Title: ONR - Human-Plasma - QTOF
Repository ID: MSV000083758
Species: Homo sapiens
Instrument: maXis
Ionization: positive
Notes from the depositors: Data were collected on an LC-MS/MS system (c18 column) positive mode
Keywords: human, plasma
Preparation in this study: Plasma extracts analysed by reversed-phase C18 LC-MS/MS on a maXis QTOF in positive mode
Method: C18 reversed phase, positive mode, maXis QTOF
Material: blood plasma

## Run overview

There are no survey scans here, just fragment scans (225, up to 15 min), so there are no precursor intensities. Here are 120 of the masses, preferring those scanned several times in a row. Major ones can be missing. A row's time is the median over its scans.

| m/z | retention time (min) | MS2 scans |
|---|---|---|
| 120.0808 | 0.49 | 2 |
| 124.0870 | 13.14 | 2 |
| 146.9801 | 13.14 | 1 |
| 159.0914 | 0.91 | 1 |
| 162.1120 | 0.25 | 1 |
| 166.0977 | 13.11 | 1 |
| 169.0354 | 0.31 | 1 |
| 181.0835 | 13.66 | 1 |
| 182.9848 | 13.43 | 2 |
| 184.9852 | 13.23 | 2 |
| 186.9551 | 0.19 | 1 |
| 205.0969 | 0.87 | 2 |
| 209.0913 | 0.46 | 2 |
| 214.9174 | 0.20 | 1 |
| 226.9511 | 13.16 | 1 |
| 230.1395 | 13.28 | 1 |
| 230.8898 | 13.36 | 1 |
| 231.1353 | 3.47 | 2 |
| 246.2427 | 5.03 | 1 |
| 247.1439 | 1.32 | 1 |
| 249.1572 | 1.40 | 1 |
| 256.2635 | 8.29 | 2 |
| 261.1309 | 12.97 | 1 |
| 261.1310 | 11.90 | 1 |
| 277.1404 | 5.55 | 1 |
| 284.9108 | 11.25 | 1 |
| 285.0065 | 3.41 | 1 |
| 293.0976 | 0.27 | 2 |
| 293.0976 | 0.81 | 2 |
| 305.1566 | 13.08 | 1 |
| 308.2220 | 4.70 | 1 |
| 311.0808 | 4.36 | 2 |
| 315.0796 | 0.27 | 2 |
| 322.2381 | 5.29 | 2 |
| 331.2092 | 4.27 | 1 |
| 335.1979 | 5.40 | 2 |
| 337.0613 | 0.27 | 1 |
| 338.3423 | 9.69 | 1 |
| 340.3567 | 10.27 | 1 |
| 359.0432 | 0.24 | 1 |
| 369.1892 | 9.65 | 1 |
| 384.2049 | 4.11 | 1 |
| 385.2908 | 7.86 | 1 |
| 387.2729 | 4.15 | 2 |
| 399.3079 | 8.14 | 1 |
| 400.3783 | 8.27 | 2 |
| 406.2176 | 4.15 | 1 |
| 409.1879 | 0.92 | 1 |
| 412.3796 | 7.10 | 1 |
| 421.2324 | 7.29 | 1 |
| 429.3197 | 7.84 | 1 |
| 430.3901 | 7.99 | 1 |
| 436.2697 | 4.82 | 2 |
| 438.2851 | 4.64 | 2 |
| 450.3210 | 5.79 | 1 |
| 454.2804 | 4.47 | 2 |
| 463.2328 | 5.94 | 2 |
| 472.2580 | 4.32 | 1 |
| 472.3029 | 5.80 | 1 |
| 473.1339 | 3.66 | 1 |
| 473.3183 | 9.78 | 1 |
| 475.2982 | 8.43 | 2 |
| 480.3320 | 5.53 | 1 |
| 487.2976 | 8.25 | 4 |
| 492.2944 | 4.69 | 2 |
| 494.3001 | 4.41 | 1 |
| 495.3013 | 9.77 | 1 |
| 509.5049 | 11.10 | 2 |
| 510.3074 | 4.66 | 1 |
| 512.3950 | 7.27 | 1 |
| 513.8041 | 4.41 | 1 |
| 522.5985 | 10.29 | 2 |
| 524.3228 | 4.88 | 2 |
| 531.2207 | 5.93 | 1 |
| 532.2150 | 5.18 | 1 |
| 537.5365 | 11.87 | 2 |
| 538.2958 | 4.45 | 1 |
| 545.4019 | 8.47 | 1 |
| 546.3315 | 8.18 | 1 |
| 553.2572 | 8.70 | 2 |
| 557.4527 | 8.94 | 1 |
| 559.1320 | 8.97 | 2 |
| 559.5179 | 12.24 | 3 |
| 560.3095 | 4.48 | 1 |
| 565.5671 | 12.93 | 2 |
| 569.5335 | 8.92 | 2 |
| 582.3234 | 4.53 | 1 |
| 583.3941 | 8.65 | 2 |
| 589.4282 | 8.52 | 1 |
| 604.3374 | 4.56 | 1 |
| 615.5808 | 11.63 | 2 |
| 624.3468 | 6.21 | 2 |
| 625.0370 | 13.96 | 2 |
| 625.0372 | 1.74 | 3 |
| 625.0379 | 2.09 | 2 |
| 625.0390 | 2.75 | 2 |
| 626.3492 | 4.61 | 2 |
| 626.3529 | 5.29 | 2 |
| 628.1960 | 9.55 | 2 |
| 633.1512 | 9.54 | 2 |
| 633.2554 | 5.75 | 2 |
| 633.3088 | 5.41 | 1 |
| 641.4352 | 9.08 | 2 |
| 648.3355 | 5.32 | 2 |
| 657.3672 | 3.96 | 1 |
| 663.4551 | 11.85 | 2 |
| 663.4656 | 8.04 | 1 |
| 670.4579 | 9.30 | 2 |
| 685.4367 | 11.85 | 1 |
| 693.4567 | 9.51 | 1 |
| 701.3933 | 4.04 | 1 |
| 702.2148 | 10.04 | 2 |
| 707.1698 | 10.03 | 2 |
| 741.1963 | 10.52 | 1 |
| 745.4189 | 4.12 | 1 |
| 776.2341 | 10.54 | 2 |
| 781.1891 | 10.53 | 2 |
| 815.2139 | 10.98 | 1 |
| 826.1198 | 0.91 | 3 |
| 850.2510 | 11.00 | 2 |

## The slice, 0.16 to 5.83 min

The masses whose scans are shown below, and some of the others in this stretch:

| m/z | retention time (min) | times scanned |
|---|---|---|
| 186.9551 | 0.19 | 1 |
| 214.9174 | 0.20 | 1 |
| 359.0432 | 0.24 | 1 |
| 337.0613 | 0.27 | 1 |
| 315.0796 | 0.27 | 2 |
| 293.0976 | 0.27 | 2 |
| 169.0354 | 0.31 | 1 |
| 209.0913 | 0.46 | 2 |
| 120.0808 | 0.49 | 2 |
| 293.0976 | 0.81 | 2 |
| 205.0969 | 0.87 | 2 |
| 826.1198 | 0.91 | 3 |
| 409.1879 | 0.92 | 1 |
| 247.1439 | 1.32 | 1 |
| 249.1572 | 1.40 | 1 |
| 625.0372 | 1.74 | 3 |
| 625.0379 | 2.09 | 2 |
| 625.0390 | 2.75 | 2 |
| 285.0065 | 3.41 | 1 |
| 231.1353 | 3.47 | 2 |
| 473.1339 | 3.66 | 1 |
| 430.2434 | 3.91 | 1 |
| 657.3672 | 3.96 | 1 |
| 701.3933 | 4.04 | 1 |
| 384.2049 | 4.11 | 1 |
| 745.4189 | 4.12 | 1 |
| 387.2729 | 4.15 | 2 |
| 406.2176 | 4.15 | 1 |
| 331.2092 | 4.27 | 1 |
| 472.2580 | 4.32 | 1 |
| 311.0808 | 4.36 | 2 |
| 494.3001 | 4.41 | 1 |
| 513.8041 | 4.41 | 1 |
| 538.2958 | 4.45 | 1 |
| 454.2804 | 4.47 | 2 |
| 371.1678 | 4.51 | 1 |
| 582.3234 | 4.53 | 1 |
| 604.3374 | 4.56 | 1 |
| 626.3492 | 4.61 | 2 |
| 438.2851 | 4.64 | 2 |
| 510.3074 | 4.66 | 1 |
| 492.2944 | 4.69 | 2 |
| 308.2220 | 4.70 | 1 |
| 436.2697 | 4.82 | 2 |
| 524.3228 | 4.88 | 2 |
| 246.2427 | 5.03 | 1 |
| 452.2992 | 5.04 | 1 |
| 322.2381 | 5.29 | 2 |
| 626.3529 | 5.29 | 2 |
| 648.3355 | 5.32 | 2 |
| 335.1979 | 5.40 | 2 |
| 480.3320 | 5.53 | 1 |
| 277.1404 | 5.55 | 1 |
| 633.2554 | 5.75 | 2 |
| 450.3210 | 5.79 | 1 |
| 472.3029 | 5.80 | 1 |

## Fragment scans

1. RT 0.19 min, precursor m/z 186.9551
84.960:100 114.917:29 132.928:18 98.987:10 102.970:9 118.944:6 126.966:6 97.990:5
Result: Likely inorganic or metal-containing ion. Estimated probability 0.65.

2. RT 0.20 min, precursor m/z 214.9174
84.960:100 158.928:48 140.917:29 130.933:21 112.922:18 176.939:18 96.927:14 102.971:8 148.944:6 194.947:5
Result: Likely inorganic or metal-containing ion. Estimated probability 0.80.

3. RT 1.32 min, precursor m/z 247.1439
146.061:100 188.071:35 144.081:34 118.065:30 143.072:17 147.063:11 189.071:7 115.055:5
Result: Best ion formula, uncertain: C14H19N2O2+. This spectrum alone may not be enough to confirm it. Estimated probability 0.81.
Annotated peaks:
- m/z 188.071 C11H10NO2+
- m/z 146.061 C9H8NO+
- m/z 144.081 C10H10N+
- m/z 118.065 C8H8N+
- m/z 115.055 C9H7+

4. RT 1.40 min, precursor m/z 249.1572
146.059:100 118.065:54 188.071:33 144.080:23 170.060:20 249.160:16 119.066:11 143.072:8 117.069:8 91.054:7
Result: Composition C12H22N2NaO2+; not identified further. This ion alone may not settle the call. Some main peaks are unassigned, so the spectrum may be mixed.

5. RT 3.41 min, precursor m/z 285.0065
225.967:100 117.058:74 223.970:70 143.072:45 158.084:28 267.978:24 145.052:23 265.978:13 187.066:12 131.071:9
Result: Likely metal adduct ion. Estimated probability 0.60.

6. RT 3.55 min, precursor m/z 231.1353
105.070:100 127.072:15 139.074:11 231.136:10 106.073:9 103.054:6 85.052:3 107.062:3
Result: [M+H]+ of C11H14N6; best candidate, uncertain: 2-N-[(2-methylphenyl)methyl]-1,3,5-triazine-2,4,6-triamine, Cc1ccccc1CNc1nc(N)nc(N)n1. Estimated probability 0.50. Class: Benzene and substituted derivatives.
Structure candidates for C11H14N6 [M+H]+, most likely first:
- 50% 2-N-[(2-methylphenyl)methyl]-1,3,5-triazine-2,4,6-triamine, Cc1ccccc1CNc1nc(N)nc(N)n1
- 4% 2-N-[(4-methylphenyl)methyl]-1,3,5-triazine-2,4,6-triamine, Cc1ccc(CNc2nc(N)nc(N)n2)cc1
- 46% other

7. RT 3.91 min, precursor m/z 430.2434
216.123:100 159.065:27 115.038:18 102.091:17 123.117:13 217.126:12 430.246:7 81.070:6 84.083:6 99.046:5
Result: Likely COC(=O)CCC(=O)OCCN1C(C)(C)CC(OC(=O)CCC(=O)OC)CC1(C)C (C21H35NO8, [M+H]+). Estimated probability 0.78. Class: Carboxylic acids and derivatives.
Structure candidates for C21H35NO8 [M+H]+, most likely first:
- 78% COC(=O)CCC(=O)OCCN1C(C)(C)CC(OC(=O)CCC(=O)OC)CC1(C)C
- 22% other
Annotated peaks:
- m/z 430.246 C21H36NO8+ precursor
- m/z 216.123 C10H18NO4+
- m/z 159.065 C7H11O4+ (piece *CCOC(=O)CCC(=O)OC)
- m/z 123.117 C9H15+
- m/z 115.038 C5H7O3+ (piece *C(=O)CCC(=O)OC)
- m/z 102.091 C5H12NO+
- m/z 81.070 C6H9+

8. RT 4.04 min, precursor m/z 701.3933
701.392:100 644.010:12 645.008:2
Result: Composition C30H62NaO16+; not identified further. This ion alone may not settle the call.

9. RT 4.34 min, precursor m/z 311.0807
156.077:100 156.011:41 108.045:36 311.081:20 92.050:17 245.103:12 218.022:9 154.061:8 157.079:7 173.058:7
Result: Likely Sulfadimethoxine, COc1cc(NS(=O)(=O)c2ccc(N)cc2)nc(OC)n1 (C12H14N4O4S, [M+H]+). Estimated probability 0.79. Class: Benzene and substituted derivatives.
Structure candidates for C12H14N4O4S [M+H]+, most likely first:
- 79% Sulfadimethoxine, COc1cc(NS(=O)(=O)c2ccc(N)cc2)nc(OC)n1
- 9% sulphamoprine, COc1cc(OC)nc(NS(=O)(=O)c2ccc(N)cc2)n1
- 5% Sulfadoxine, COc1ncnc(NS(=O)(=O)c2ccc(N)cc2)c1OC
- 7% other
Annotated peaks:
- m/z 311.081 C12H15N4O4S+ precursor
- m/z 245.103 C12H13N4O2+
- m/z 218.022 C6H8N3O4S+ (piece *S(=O)(=O)Nc1cc(OC)nc(OC)n1)
- m/z 156.077 C6H10N3O2+ (piece *Nc1cc(OC)nc(OC)n1)
- m/z 156.011 C6H6NO2S+ (piece *S(=O)(=O)c1ccc(N)cc1)
- m/z 154.061 C6H8N3O2+ (piece *Nc1cc(OC)nc(OC)n1)
- m/z 108.045 C6H6NO+
- m/z 92.050 C6H6N+ (piece *c1ccc(N)cc1)

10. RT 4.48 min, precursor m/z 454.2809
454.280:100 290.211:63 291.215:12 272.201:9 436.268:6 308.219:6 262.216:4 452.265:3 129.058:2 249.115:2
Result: C24H40NO7+; most likely C24H39NO7 as [M+H]+. No structure assigned. Estimated probability 0.87.
Annotated peaks:
- m/z 454.280 C24H40NO7+ precursor
- m/z 436.268 C24H38NO6+
- m/z 290.211 C18H28NO2+
- m/z 272.201 C18H26NO+
- m/z 262.216 C17H28NO+

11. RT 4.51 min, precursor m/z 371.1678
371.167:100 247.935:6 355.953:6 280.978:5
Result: Best ion formula, uncertain: C16H28NaO8+. A better scan would help confirm this.

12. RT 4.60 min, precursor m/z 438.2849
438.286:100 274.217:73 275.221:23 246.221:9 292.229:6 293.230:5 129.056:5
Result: Best ion formula, uncertain: C24H40NO6+. Estimated probability 0.57.
Annotated peaks:
- m/z 438.286 C24H40NO6+ precursor
- m/z 274.217 C18H28NO+
- m/z 246.221 C17H28N+

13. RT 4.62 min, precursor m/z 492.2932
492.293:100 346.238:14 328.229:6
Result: Best ion formula, uncertain: C27H42NO7+. Estimated probability 0.73.
Annotated peaks:
- m/z 492.293 C27H42NO7+ precursor
- m/z 346.238 C21H32NO3+

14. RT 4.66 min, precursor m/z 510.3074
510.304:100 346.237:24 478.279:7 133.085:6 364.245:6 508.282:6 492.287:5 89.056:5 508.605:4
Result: Best ion formula, uncertain: C27H44NO8+. Estimated probability 0.71.
Annotated peaks:
- m/z 510.304 C27H44NO8+ precursor
- m/z 478.279 C26H40NO7+
- m/z 346.237 C21H32NO3+

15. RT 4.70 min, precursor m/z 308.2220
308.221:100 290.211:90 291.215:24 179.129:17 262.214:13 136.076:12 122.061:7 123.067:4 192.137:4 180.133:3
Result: C18H30NO3+; most likely C18H29NO3 as [M+H]+. No structure assigned. A better scan would help confirm this. Estimated probability 0.92.
Structure candidates for C18H29NO3 [M+H]+, most likely first:
- 5% 1-hydroxy-12-(5-hydroxy-6-methylpyridin-2-yl)dodecan-6-one, Cc1nc(CCCCCCC(=O)CCCCCO)ccc1O
- 3% 12-(4-hydroxyanilino)dodecanoic acid, O=C(O)CCCCCCCCCCCNc1ccc(O)cc1
- 3% O=C(O)CC1(CN2CC3(CCCCC3)CC2=O)CCCCC1
- 89% other
Annotated peaks:
- m/z 308.221 C18H30NO3+ precursor
- m/z 290.211 C18H28NO2+
- m/z 179.129 C11H17NO+•
- m/z 136.076 C8H10NO+
- m/z 122.061 C7H8NO+

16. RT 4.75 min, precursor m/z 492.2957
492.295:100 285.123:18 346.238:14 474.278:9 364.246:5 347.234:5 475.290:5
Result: Best ion formula, uncertain: C27H42NO7+. A better scan would help confirm this.

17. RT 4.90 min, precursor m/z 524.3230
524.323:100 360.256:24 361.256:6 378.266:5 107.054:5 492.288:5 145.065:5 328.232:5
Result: Composition C28H46NO8+; not identified further. A better scan would help confirm this.

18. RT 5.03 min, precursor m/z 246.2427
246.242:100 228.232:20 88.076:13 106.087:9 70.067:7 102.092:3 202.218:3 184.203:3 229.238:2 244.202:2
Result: Composition C14H32NO2+; not identified further. A better scan would help confirm this. Estimated probability 0.98.
Annotated peaks:
- m/z 246.242 C14H32NO2+ precursor
- m/z 228.232 C14H30NO+

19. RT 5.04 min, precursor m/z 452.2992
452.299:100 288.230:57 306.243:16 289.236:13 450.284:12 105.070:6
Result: Mass differences fit C6H10O4 to 306.243. Tentative formulas, best first: C25H42NO6+, score 0.54. Assuming C25H42NO6+: peaks explained: 306.243 C19H32NO2+, 105.070 C8H9+.

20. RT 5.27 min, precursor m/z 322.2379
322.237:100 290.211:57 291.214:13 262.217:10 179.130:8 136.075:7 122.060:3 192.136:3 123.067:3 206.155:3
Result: [M+H]+ of C19H31NO3; a weak lead is methyl 12-(5-hydroxy-6-methyl-2-pyridinyl)dodecanoate, COC(=O)CCCCCCCCCCCc1ccc(O)c(C)n1 or something close to it. Estimated probability 0.51.
Structure candidates for C19H31NO3 [M+H]+, most likely first:
- 27% methyl 12-(5-hydroxy-6-methyl-2-pyridinyl)dodecanoate, COC(=O)CCCCCCCCCCCc1ccc(O)c(C)n1
- 73% other
Annotated peaks:
- m/z 322.237 C19H32NO3+ precursor
- m/z 290.211 C18H28NO2+
- m/z 262.217 C17H28NO+
- m/z 179.130 C11H17NO+•
- m/z 136.075 C8H10NO+
- m/z 122.060 C7H8NO+

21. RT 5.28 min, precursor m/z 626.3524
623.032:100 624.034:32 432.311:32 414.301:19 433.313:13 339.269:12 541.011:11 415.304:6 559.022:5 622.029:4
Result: C32H52NO11+; most likely C32H51NO11 as [M+H]+. No structure assigned. Some main peaks are unassigned, so the spectrum may be mixed.

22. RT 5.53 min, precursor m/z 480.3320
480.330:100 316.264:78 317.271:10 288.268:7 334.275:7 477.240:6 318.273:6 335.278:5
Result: Tentative formulas, best first: C27H46NO6+, score 0.76. Top candidate: [M+H]+ of C27H45NO6. Assuming C27H46NO6+: fragments: 335.278 C18H39O5+, 334.275 C21H36NO2+, 316.264 C21H34NO+, 288.268 C20H34N+.

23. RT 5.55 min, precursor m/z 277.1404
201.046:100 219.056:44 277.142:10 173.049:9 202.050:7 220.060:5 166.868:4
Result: Composition C14H22NaO4+; not identified further. This ion alone may not settle the call. Some main peaks are unassigned, so the spectrum may be mixed.

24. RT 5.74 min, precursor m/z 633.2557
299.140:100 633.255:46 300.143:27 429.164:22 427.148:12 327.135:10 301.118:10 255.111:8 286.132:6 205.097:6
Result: Best ion formula, uncertain: C33H37N4O9+. Estimated probability 0.66.
Annotated peaks:
- m/z 633.255 C33H37N4O9+ precursor
- m/z 429.164 C22H25N2O7+
- m/z 427.148 C22H23N2O7+
- m/z 327.135 C18H19N2O4+
- m/z 301.118 C16H17N2O4+
- m/z 299.140 C17H19N2O3+
- m/z 255.111 C15H15N2O2+
- m/z 205.097 C11H13N2O2+

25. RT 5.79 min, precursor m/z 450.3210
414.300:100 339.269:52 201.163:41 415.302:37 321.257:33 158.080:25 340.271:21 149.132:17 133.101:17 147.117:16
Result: Formula C26H43NO5, ion [M+H]+. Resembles Glycoursodeoxycholic acid (CC(CCC(=O)NCC(=O)O)C1CCC2C3C(O)CC4CC(O)CCC4(C)C3CCC12C) but not peak for peak; possibly an isomer. Could also be glycodeoxycholic acid (CC(CCC(=O)NCC(=O)O)C1CCC2C3CCC4CC(O)CCC4(C)C3CC(O)C12C).
Annotated peaks:
- m/z 414.300 C26H40NO3+
- m/z 339.269 C24H35O+
- m/z 321.257 C24H33+
- m/z 201.163 C15H21+
- m/z 158.080 C7H12NO3+
- m/z 149.132 C11H17+
- m/z 147.117 C11H15+
- m/z 133.101 C10H13+

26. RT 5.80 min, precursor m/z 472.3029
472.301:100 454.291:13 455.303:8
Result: Comes out with scan 25, and the two masses fit one molecule, C26H43NO5, as [M+H]+ there and [M+Na]+ here. The ion is then C26H43NNaO5+.
Annotated peaks:
- m/z 472.301 C26H43NNaO5+ precursor
- m/z 455.303 C26H42NNaO4+•
- m/z 454.291 C26H41NNaO4+

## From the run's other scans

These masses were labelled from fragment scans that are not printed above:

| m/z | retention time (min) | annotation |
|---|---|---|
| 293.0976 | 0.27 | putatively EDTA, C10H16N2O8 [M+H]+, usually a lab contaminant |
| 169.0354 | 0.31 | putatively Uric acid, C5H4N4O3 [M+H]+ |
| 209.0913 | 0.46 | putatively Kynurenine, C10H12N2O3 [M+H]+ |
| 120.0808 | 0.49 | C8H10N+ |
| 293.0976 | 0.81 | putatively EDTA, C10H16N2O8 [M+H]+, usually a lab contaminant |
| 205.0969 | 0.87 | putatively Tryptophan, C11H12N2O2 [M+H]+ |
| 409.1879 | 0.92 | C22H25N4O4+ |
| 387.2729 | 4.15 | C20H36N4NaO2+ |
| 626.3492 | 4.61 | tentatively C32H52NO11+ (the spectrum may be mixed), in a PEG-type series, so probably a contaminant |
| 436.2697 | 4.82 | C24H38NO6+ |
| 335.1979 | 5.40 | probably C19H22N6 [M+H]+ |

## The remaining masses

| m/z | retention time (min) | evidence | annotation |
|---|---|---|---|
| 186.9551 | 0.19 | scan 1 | probably an inorganic or metal-containing ion |
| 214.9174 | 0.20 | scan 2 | probably an inorganic or metal-containing ion |
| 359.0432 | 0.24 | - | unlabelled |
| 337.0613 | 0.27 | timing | probably [M+2Na-H]+ of the molecule that gives 293.0976 (putatively EDTA), usually a lab contaminant |
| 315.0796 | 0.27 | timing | probably [M+Na]+ of the molecule that gives 293.0976 (putatively EDTA), usually a lab contaminant |
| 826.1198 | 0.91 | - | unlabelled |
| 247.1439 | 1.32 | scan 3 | tentatively C14H19N2O2+ |
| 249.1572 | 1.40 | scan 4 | probably C12H22N2NaO2+ (the spectrum may be mixed) |
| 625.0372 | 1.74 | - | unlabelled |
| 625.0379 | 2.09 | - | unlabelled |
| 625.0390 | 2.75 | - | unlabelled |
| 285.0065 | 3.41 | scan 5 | probably a metal adduct ion |
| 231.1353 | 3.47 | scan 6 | tentatively 2-N-[(2-methylphenyl)methyl]-1,3,5-triazine-2,4,6-triamine, C11H14N6 [M+H]+ |
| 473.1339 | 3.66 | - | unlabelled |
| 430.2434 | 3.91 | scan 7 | likely COC(=O)CCC(=O)OCCN1C(C)(C)CC(OC(=O)CCC(=O)OC)CC1(C)C, C21H35NO8 [M+H]+, usually a lab contaminant |
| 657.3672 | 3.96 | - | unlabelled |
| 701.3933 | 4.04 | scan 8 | probably C30H62NaO16+ |
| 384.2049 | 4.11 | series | probably a PEG-type polymer or detergent, in a series 44.026 Da apart in neutral mass |
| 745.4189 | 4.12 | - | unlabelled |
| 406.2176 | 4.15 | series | probably a PEG-type polymer or detergent, in a series 44.026 Da apart in neutral mass |
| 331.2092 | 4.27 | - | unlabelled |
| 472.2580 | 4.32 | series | probably a PEG-type polymer or detergent, in a series 44.026 Da apart in neutral mass |
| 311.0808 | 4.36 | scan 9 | likely Sulfadimethoxine, C12H14N4O4S [M+H]+, often an added standard |
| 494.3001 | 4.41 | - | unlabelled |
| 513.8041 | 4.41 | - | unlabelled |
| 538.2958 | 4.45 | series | probably a PEG-type polymer or detergent, in a series 44.026 Da apart in neutral mass |
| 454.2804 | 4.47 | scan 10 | probably C24H39NO7 [M+H]+ |
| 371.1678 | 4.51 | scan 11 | tentatively C16H28NaO8+ |
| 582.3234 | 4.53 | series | probably a PEG-type polymer or detergent, in a series 44.026 Da apart in neutral mass |
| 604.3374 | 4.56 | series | probably a PEG-type polymer or detergent, in a series 44.026 Da apart in neutral mass |
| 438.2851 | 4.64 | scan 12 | tentatively C24H40NO6+ |
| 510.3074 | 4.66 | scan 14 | tentatively C27H44NO8+ |
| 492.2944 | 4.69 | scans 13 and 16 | tentatively C27H42NO7+ |
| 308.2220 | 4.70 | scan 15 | probably C18H29NO3 [M+H]+ |
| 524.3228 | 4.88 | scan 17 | probably C28H46NO8+ |
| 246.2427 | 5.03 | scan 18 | probably C14H32NO2+ |
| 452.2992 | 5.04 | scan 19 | unlabelled |
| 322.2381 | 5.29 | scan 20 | tentatively methyl 12-(5-hydroxy-6-methyl-2-pyridinyl)dodecanoate or an isomer, C19H31NO3 [M+H]+ |
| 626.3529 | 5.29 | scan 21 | probably C32H51NO11 [M+H]+ (the spectrum may be mixed) |
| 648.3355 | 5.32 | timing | probably [M+Na]+ of the molecule that gives 626.3529 (C32H51NO11) |
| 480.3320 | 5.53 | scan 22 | unlabelled |
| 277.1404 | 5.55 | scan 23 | probably C14H22NaO4+ (the spectrum may be mixed) |
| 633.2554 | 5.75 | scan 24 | tentatively C33H37N4O9+ |
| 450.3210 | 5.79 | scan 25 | tentatively Glycoursodeoxycholic acid or an isomer, C26H43NO5 [M+H]+ |
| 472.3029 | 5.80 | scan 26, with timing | probably [M+Na]+ of the molecule that gives 450.3210 (tentatively Glycoursodeoxycholic acid or an isomer) |

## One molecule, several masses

- At 0.27 min, 3 masses probably come from one molecule, putatively EDTA (C10H16N2O8), usually a lab contaminant: 293.0976 [M+H]+, 315.0796 [M+Na]+ and 337.0613 [M+2Na-H]+.
- At 5.29 min, 2 masses probably come from one molecule, C32H51NO11: 626.3529 [M+H]+ and 648.3355 [M+Na]+.
- At 5.79 min, 2 masses probably come from one molecule, tentatively Glycoursodeoxycholic acid or an isomer (C26H43NO5): 450.3210 [M+H]+ and 472.3029 [M+Na]+.